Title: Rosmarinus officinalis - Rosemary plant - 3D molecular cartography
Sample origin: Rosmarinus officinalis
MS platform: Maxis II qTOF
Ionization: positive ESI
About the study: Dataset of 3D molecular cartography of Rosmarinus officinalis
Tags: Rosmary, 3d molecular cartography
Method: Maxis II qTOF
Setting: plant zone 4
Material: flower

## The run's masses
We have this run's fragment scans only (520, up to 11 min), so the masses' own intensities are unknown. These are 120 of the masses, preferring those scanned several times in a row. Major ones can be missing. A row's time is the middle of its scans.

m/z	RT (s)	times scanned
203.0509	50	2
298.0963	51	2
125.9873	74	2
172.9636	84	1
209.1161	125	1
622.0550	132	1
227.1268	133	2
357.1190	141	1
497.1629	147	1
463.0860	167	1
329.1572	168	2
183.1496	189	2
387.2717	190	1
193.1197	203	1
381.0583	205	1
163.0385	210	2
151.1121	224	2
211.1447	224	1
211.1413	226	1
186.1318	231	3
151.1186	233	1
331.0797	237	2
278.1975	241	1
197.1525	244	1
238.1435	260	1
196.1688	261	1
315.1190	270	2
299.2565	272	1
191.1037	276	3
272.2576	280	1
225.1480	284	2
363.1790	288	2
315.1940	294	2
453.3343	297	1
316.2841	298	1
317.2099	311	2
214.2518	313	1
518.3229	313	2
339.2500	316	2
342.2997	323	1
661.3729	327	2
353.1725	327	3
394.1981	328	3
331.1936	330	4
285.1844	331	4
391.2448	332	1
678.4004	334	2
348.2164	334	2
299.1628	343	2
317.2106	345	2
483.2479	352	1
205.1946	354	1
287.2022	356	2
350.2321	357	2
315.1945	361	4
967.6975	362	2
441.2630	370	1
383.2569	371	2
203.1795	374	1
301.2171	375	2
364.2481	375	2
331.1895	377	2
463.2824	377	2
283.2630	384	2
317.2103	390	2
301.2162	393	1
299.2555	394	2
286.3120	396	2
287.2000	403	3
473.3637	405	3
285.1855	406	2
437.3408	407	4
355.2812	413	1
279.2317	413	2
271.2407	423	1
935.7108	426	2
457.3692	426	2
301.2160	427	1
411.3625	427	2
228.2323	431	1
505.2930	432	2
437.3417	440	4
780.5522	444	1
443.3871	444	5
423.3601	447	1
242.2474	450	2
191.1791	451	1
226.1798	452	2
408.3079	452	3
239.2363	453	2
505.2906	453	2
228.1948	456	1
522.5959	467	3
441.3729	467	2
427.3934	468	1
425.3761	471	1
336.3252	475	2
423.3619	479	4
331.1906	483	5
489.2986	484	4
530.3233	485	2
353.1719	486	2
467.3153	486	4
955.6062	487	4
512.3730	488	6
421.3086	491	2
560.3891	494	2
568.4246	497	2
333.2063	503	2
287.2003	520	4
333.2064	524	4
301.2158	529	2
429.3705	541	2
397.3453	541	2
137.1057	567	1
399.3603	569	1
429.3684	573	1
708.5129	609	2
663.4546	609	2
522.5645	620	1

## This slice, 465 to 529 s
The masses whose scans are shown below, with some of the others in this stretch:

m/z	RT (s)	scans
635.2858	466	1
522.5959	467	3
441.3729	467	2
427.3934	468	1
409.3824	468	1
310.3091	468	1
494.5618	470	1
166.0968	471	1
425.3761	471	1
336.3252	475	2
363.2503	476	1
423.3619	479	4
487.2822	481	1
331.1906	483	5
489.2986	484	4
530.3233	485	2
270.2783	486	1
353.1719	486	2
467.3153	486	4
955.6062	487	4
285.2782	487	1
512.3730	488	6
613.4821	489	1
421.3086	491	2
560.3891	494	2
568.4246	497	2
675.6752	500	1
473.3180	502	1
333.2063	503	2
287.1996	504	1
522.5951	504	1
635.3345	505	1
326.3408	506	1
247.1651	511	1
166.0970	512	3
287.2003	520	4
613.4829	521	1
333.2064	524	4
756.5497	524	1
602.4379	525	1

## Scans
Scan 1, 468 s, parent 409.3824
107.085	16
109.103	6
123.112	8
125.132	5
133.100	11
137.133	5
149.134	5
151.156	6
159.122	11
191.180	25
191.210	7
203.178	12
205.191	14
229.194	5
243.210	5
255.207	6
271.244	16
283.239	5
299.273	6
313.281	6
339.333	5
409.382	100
Tentative composition C30H49+.
Annotated peaks: 107.085: C8H11+ | 125.132: C9H17+ | 133.100: C10H13+ | 137.133: C10H17+ | 191.180: C14H23+ | 203.178: C15H23+ | 229.194: C17H25+ | 243.210: C18H27+ | 283.239: C21H31+ | 299.273: C22H35+ | 409.382: C30H49+ (precursor)

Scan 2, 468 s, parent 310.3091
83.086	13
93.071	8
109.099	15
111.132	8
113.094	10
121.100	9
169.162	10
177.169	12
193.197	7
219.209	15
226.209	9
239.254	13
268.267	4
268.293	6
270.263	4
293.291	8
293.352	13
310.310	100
The ion is C20H40NO+. This scan alone may not settle the call.

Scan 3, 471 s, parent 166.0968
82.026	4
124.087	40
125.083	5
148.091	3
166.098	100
Ion C8H12N3O+, likely [M+H]+ of C8H11N3O; structure open. This scan alone may not settle the call.
Annotated peaks: 124.087: C6H10N3+ | 166.098: C8H12N3O+ (precursor)

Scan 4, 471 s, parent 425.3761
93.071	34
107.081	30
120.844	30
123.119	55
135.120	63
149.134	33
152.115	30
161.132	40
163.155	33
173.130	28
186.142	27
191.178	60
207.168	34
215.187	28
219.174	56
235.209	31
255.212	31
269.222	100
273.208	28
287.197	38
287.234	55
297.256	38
Fragments with one fitting formula: 163.155 C6H19N4O+, 161.132 C12H17+, 149.134 C11H17+, 93.071 C7H9+. No formula scored well. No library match.

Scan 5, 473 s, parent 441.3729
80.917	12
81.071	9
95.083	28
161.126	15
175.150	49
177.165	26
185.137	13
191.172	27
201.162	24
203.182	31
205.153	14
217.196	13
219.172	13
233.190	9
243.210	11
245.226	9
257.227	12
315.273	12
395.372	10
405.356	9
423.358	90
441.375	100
The ion is C30H49O2+.

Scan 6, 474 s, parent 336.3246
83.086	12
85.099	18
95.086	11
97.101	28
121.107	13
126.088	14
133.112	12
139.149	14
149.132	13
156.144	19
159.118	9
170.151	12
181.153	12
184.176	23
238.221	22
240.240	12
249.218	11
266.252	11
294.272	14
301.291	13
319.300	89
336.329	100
Tentative composition C22H42NO+. This scan alone may not settle the call.

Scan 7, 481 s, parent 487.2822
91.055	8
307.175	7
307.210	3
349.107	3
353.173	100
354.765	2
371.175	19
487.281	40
Formula candidates: C25H44O7P+ 0.38. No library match.

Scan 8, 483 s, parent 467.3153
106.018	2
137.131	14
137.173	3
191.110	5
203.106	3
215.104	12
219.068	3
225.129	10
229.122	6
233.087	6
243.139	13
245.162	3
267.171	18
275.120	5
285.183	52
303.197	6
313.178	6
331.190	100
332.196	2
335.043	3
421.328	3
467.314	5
Ion C30H43O4+, likely [M+H]+ of C30H42O4; structure open.
Annotated peaks: 137.131: C10H17+ | 215.104: C14H15O2+ | 225.129: C16H17O+ | 229.122: C15H17O2+ | 243.139: C16H19O2+ | 285.183: C19H25O2+ | 303.197: C19H27O3+ | 313.178: C20H25O3+ | 331.190: C20H27O4+ | 467.314: C30H43O4+ (precursor)

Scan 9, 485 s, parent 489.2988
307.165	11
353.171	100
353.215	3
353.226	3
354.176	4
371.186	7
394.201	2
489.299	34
Elutes with scan 8, and the two masses fit one molecule, C30H42O4, as [M+H]+ there and [M+Na]+ here. That would make the ion C30H42NaO4+.
Annotated peaks: 307.165: C19H24NaO2+ | 489.299: C30H42NaO4+ (precursor)

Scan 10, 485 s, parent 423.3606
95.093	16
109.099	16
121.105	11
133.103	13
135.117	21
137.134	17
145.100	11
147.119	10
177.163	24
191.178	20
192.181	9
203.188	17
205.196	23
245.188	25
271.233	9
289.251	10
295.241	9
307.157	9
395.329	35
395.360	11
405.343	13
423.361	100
Tentative composition C30H47O+.

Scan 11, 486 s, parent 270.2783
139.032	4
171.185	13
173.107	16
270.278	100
Tentative composition C17H36NO+. This scan alone may not settle the call.

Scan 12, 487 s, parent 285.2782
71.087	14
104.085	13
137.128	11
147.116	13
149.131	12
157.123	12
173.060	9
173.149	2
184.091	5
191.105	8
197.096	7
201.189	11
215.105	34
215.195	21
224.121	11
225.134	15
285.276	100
The ion is C18H37O2+. This scan alone may not settle the call.

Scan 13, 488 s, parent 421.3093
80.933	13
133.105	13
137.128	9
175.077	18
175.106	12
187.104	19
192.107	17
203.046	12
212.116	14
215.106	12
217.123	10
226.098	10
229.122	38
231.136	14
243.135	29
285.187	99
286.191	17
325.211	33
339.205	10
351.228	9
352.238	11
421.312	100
Tentative composition C29H41O2+. May be an in-source fragment.

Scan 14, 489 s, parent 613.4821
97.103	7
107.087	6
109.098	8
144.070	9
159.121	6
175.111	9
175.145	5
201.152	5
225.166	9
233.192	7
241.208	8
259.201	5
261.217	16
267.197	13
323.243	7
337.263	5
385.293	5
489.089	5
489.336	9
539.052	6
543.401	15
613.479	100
Tentative composition C39H65O5+. This scan alone may not settle the call.

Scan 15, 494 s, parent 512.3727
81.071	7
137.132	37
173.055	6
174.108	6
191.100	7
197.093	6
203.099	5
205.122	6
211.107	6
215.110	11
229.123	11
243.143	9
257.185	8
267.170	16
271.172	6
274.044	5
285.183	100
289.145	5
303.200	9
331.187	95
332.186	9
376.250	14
Tentative composition C32H50NO4+. This scan alone may not settle the call.
Annotated peaks: 81.071: C6H9+ | 137.132: C10H17+ | 205.122: C13H17O2+ | 229.123: C15H17O2+ | 285.183: C19H25O2+ | 289.145: C17H21O4+ | 331.187: C20H27O4+ | 332.186: C19H26NO4+ | 376.250: C22H34NO4+

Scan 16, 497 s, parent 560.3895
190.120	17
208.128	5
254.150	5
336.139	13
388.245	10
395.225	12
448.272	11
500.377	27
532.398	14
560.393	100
Formula candidates: C28H54N3O8+ 0.14. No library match.

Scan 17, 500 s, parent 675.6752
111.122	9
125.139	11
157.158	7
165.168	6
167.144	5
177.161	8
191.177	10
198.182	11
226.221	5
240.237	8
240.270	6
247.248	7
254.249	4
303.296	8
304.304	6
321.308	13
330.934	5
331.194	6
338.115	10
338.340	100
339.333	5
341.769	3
The ion is C44H87N2O2+. This scan alone may not settle the call.
Annotated peaks: 157.158: C10H21O+ | 167.144: C11H19O+ | 254.249: C16H32NO+ | 338.340: C22H44NO+ | 339.333: C21H43N2O+

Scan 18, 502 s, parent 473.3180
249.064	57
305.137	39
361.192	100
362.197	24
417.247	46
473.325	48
The ion is C29H46O3P+. This scan alone may not settle the call. Much of the strong signal is not assigned to this ion.

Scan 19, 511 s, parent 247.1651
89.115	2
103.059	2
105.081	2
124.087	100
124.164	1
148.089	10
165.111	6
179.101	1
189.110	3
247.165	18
Tentative composition C12H19N6+. This scan alone may not settle the call.
Annotated peaks: 124.087: C6H10N3+ | 247.165: C12H19N6+ (precursor)

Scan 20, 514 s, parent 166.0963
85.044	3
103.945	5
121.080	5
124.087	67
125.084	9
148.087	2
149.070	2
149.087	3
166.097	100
Ion C8H12N3O+, likely [M+H]+ of C8H11N3O; structure open.
Annotated peaks: 124.087: C6H10N3+ | 166.097: C8H12N3O+ (precursor)
Candidates for C8H11N3O [M+H]+, with the chance of each: CC(=O)Nc1ccc(C)c(N)n1 (in silico) 0.08 | CC(=O)Nc1cc(C)cc(N)n1 (in silico) 0.04 | CC(=O)Nc1nc(N)ccc1C (in silico) 0.03 | something else 0.85

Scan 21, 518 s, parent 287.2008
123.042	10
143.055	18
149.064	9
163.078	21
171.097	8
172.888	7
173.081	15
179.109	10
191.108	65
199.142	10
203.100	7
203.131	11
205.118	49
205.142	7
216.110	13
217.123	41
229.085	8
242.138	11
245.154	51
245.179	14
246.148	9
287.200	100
Tentative composition C19H27O2+. May be an in-source fragment.

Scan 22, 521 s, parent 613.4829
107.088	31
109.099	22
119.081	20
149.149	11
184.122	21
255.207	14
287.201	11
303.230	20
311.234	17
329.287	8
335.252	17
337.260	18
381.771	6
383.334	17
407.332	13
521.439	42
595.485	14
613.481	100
The ion is C39H65O5+. This scan alone may not settle the call.

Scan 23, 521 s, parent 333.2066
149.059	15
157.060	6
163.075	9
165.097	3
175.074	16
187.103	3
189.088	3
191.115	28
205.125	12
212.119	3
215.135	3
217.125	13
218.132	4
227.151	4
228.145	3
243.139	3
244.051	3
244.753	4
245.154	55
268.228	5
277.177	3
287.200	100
Tentatively Carnosic acid, CC(C)c1cc2c(c(O)c1O)C1(C(=O)O)CCCC(C)(C)C1CC2 or a related isomer (C20H28O4, [M+H]+). This scan alone may not settle the call.
Annotated peaks: 149.059: C9H9O2+ | 163.075: C10H11O2+ | 175.074: C11H11O2+ | 245.154: C16H21O2+ | 287.200: C19H27O2+
Candidates for C20H28O4 [M+H]+, with the chance of each: Carnosic acid, CC(C)c1cc2c(c(O)c1O)C1(C(=O)O)CCCC(C)(C)C1CC2 0.27 | CC(C)c1cc(O)c2c(c1O)CCC1C(C)(C)CCCC21C(=O)O 0.04 | something else 0.69

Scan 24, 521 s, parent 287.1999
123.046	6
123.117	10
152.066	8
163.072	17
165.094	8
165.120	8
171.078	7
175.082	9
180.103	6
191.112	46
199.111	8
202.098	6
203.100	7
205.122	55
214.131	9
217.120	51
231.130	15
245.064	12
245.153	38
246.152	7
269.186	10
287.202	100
Tentative composition C19H27O2+. May be an in-source fragment.

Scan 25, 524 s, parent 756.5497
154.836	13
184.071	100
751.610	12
Tentative composition C42H79NO8P+. This scan alone may not settle the call.

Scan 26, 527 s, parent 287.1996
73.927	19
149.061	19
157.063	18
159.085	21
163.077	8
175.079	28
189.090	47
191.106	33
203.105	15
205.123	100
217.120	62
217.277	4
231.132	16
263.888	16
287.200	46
Tentative composition C19H27O2+. May be an in-source fragment.
Annotated peaks: 149.061: C9H9O2+ | 157.063: C11H9O+ | 189.090: C12H13O2+ | 191.106: C12H15O2+ | 203.105: C13H15O2+ | 205.123: C13H17O2+ | 217.120: C14H17O2+ | 287.200: C19H27O2+ (precursor)

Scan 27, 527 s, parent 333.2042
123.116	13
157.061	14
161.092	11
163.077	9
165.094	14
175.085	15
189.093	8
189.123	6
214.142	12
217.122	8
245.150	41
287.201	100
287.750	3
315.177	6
Tentative composition C20H29O4+. This scan alone may not settle the call.
Annotated peaks: 123.116: C9H15+ | 217.122: C14H17O2+ | 287.201: C19H27O2+
Candidates for C20H28O4 [M+H]+, with the chance of each: Carnosic acid, CC(C)c1cc2c(c(O)c1O)C1(C(=O)O)CCCC(C)(C)C1CC2 0.24 | CC(C)c1cc(O)c2c(c1O)CCC1C(C)(C)CCCC21C(=O)O 0.04 | something else 0.72

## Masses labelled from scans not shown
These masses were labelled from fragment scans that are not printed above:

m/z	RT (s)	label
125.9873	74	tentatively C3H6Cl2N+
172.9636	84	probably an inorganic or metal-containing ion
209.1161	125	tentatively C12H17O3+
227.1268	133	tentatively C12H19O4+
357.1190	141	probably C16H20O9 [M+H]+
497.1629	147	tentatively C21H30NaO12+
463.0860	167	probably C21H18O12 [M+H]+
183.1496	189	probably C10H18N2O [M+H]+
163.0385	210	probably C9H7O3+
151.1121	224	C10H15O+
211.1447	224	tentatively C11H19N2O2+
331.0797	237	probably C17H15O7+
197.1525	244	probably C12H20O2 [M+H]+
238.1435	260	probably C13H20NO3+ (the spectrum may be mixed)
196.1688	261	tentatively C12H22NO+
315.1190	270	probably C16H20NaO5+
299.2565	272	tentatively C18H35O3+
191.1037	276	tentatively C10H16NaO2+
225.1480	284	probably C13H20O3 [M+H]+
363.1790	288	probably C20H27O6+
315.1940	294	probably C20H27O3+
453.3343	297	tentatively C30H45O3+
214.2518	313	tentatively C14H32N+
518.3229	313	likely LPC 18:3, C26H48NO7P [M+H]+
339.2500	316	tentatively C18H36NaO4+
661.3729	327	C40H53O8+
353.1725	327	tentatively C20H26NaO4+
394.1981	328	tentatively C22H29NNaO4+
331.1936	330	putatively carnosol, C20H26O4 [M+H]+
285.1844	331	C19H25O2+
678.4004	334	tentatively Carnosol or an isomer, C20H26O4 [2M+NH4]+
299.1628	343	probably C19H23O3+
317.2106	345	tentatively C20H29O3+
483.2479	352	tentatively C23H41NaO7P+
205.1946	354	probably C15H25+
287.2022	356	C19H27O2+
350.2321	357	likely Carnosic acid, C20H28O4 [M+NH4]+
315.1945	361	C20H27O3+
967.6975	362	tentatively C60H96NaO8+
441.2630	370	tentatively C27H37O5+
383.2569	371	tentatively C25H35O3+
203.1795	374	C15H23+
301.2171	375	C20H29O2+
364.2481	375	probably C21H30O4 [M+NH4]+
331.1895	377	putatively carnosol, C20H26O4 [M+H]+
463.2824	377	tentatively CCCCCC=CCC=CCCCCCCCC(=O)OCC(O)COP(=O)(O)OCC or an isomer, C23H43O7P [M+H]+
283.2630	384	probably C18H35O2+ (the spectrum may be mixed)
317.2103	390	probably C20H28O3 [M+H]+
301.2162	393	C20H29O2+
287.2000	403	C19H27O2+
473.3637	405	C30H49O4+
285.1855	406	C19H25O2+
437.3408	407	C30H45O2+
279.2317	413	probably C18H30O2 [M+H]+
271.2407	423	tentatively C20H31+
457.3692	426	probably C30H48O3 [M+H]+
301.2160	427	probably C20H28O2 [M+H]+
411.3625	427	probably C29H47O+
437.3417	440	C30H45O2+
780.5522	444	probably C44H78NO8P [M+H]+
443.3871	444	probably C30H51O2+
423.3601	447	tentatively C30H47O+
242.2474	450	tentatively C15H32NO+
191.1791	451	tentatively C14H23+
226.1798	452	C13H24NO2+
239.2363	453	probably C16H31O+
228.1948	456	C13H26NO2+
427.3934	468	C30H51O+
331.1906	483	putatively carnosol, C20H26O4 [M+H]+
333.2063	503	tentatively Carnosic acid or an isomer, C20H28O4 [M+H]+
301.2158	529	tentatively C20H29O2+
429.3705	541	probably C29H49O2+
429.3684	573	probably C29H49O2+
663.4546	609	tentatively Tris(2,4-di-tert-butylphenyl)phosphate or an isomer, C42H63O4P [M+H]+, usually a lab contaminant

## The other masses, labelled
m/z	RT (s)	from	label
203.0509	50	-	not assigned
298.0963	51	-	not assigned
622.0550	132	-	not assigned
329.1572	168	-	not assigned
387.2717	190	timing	probably [2M+Na]+ of the molecule that gives 183.1496 (C10H18N2O)
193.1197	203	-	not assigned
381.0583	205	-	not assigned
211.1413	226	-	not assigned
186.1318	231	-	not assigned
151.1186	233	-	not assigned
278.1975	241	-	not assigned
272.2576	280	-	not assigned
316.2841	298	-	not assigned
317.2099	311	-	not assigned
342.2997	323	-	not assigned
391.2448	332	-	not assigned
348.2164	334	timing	probably [M+NH4]+ of the molecule that gives 678.4004 (tentatively Carnosol or an isomer)
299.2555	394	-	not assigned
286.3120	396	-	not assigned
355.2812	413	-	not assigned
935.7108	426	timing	probably [2M+Na]+ of the molecule that gives 457.3692 (C30H48O3)
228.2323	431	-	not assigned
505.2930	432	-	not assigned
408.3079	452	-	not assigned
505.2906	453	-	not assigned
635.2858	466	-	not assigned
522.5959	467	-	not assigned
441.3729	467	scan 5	probably C30H49O2+
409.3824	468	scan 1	tentatively C30H49+
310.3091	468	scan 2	probably C20H40NO+
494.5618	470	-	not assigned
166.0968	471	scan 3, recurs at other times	probably C8H11N3O [M+H]+ (perhaps background, or a peak's tail)
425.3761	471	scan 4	not assigned
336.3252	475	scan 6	tentatively C22H42NO+
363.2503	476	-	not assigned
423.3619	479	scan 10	tentatively C30H47O+
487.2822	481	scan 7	not assigned
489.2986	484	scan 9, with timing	probably [M+Na]+ of the molecule that gives 467.3153 (C30H42O4)
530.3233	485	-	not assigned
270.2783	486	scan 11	tentatively C17H36NO+
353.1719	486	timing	probably [M+Na]+ of the molecule that gives 331.1906 (putatively carnosol)
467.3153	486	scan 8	probably C30H42O4 [M+H]+
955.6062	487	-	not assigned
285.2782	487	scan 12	probably C18H37O2+
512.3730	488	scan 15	tentatively C32H50NO4+
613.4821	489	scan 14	tentatively C39H65O5+
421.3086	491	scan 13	tentatively C29H41O2+
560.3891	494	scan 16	not assigned
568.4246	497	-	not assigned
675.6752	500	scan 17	probably C44H87N2O2+
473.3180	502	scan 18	probably C29H46O3P+ (the spectrum may be mixed)
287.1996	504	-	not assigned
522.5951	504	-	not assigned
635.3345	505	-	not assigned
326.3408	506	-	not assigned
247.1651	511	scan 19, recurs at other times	tentatively C12H19N6+ (perhaps background, or a peak's tail)
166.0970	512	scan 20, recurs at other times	probably C8H11N3O [M+H]+ (perhaps background, or a peak's tail)
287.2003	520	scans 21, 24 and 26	tentatively C19H27O2+
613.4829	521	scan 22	probably C39H65O5+
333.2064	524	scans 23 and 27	tentatively Carnosic acid or an isomer, C20H28O4 [M+H]+
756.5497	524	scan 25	tentatively C42H79NO8P+
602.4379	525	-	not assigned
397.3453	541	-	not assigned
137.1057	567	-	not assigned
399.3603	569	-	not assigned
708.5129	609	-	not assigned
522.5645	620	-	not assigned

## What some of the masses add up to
- At 189 s, 2 masses probably come from one molecule, C10H18N2O: 183.1496 [M+H]+ and 387.2717 [2M+Na]+.
- At 334 s, 2 masses probably come from one molecule, tentatively Carnosol or an isomer (C20H26O4): 678.4004 [2M+NH4]+ and 348.2164 [M+NH4]+.
- At 426 s, 2 masses probably come from one molecule, C30H48O3: 457.3692 [M+H]+ and 935.7108 [2M+Na]+.
- At 483 s, 2 masses probably come from one molecule, putatively carnosol (C20H26O4): 331.1906 [M+H]+ and 353.1719 [M+Na]+.
- At 486 s, 2 masses probably come from one molecule, C30H42O4: 467.3153 [M+H]+ and 489.2986 [M+Na]+.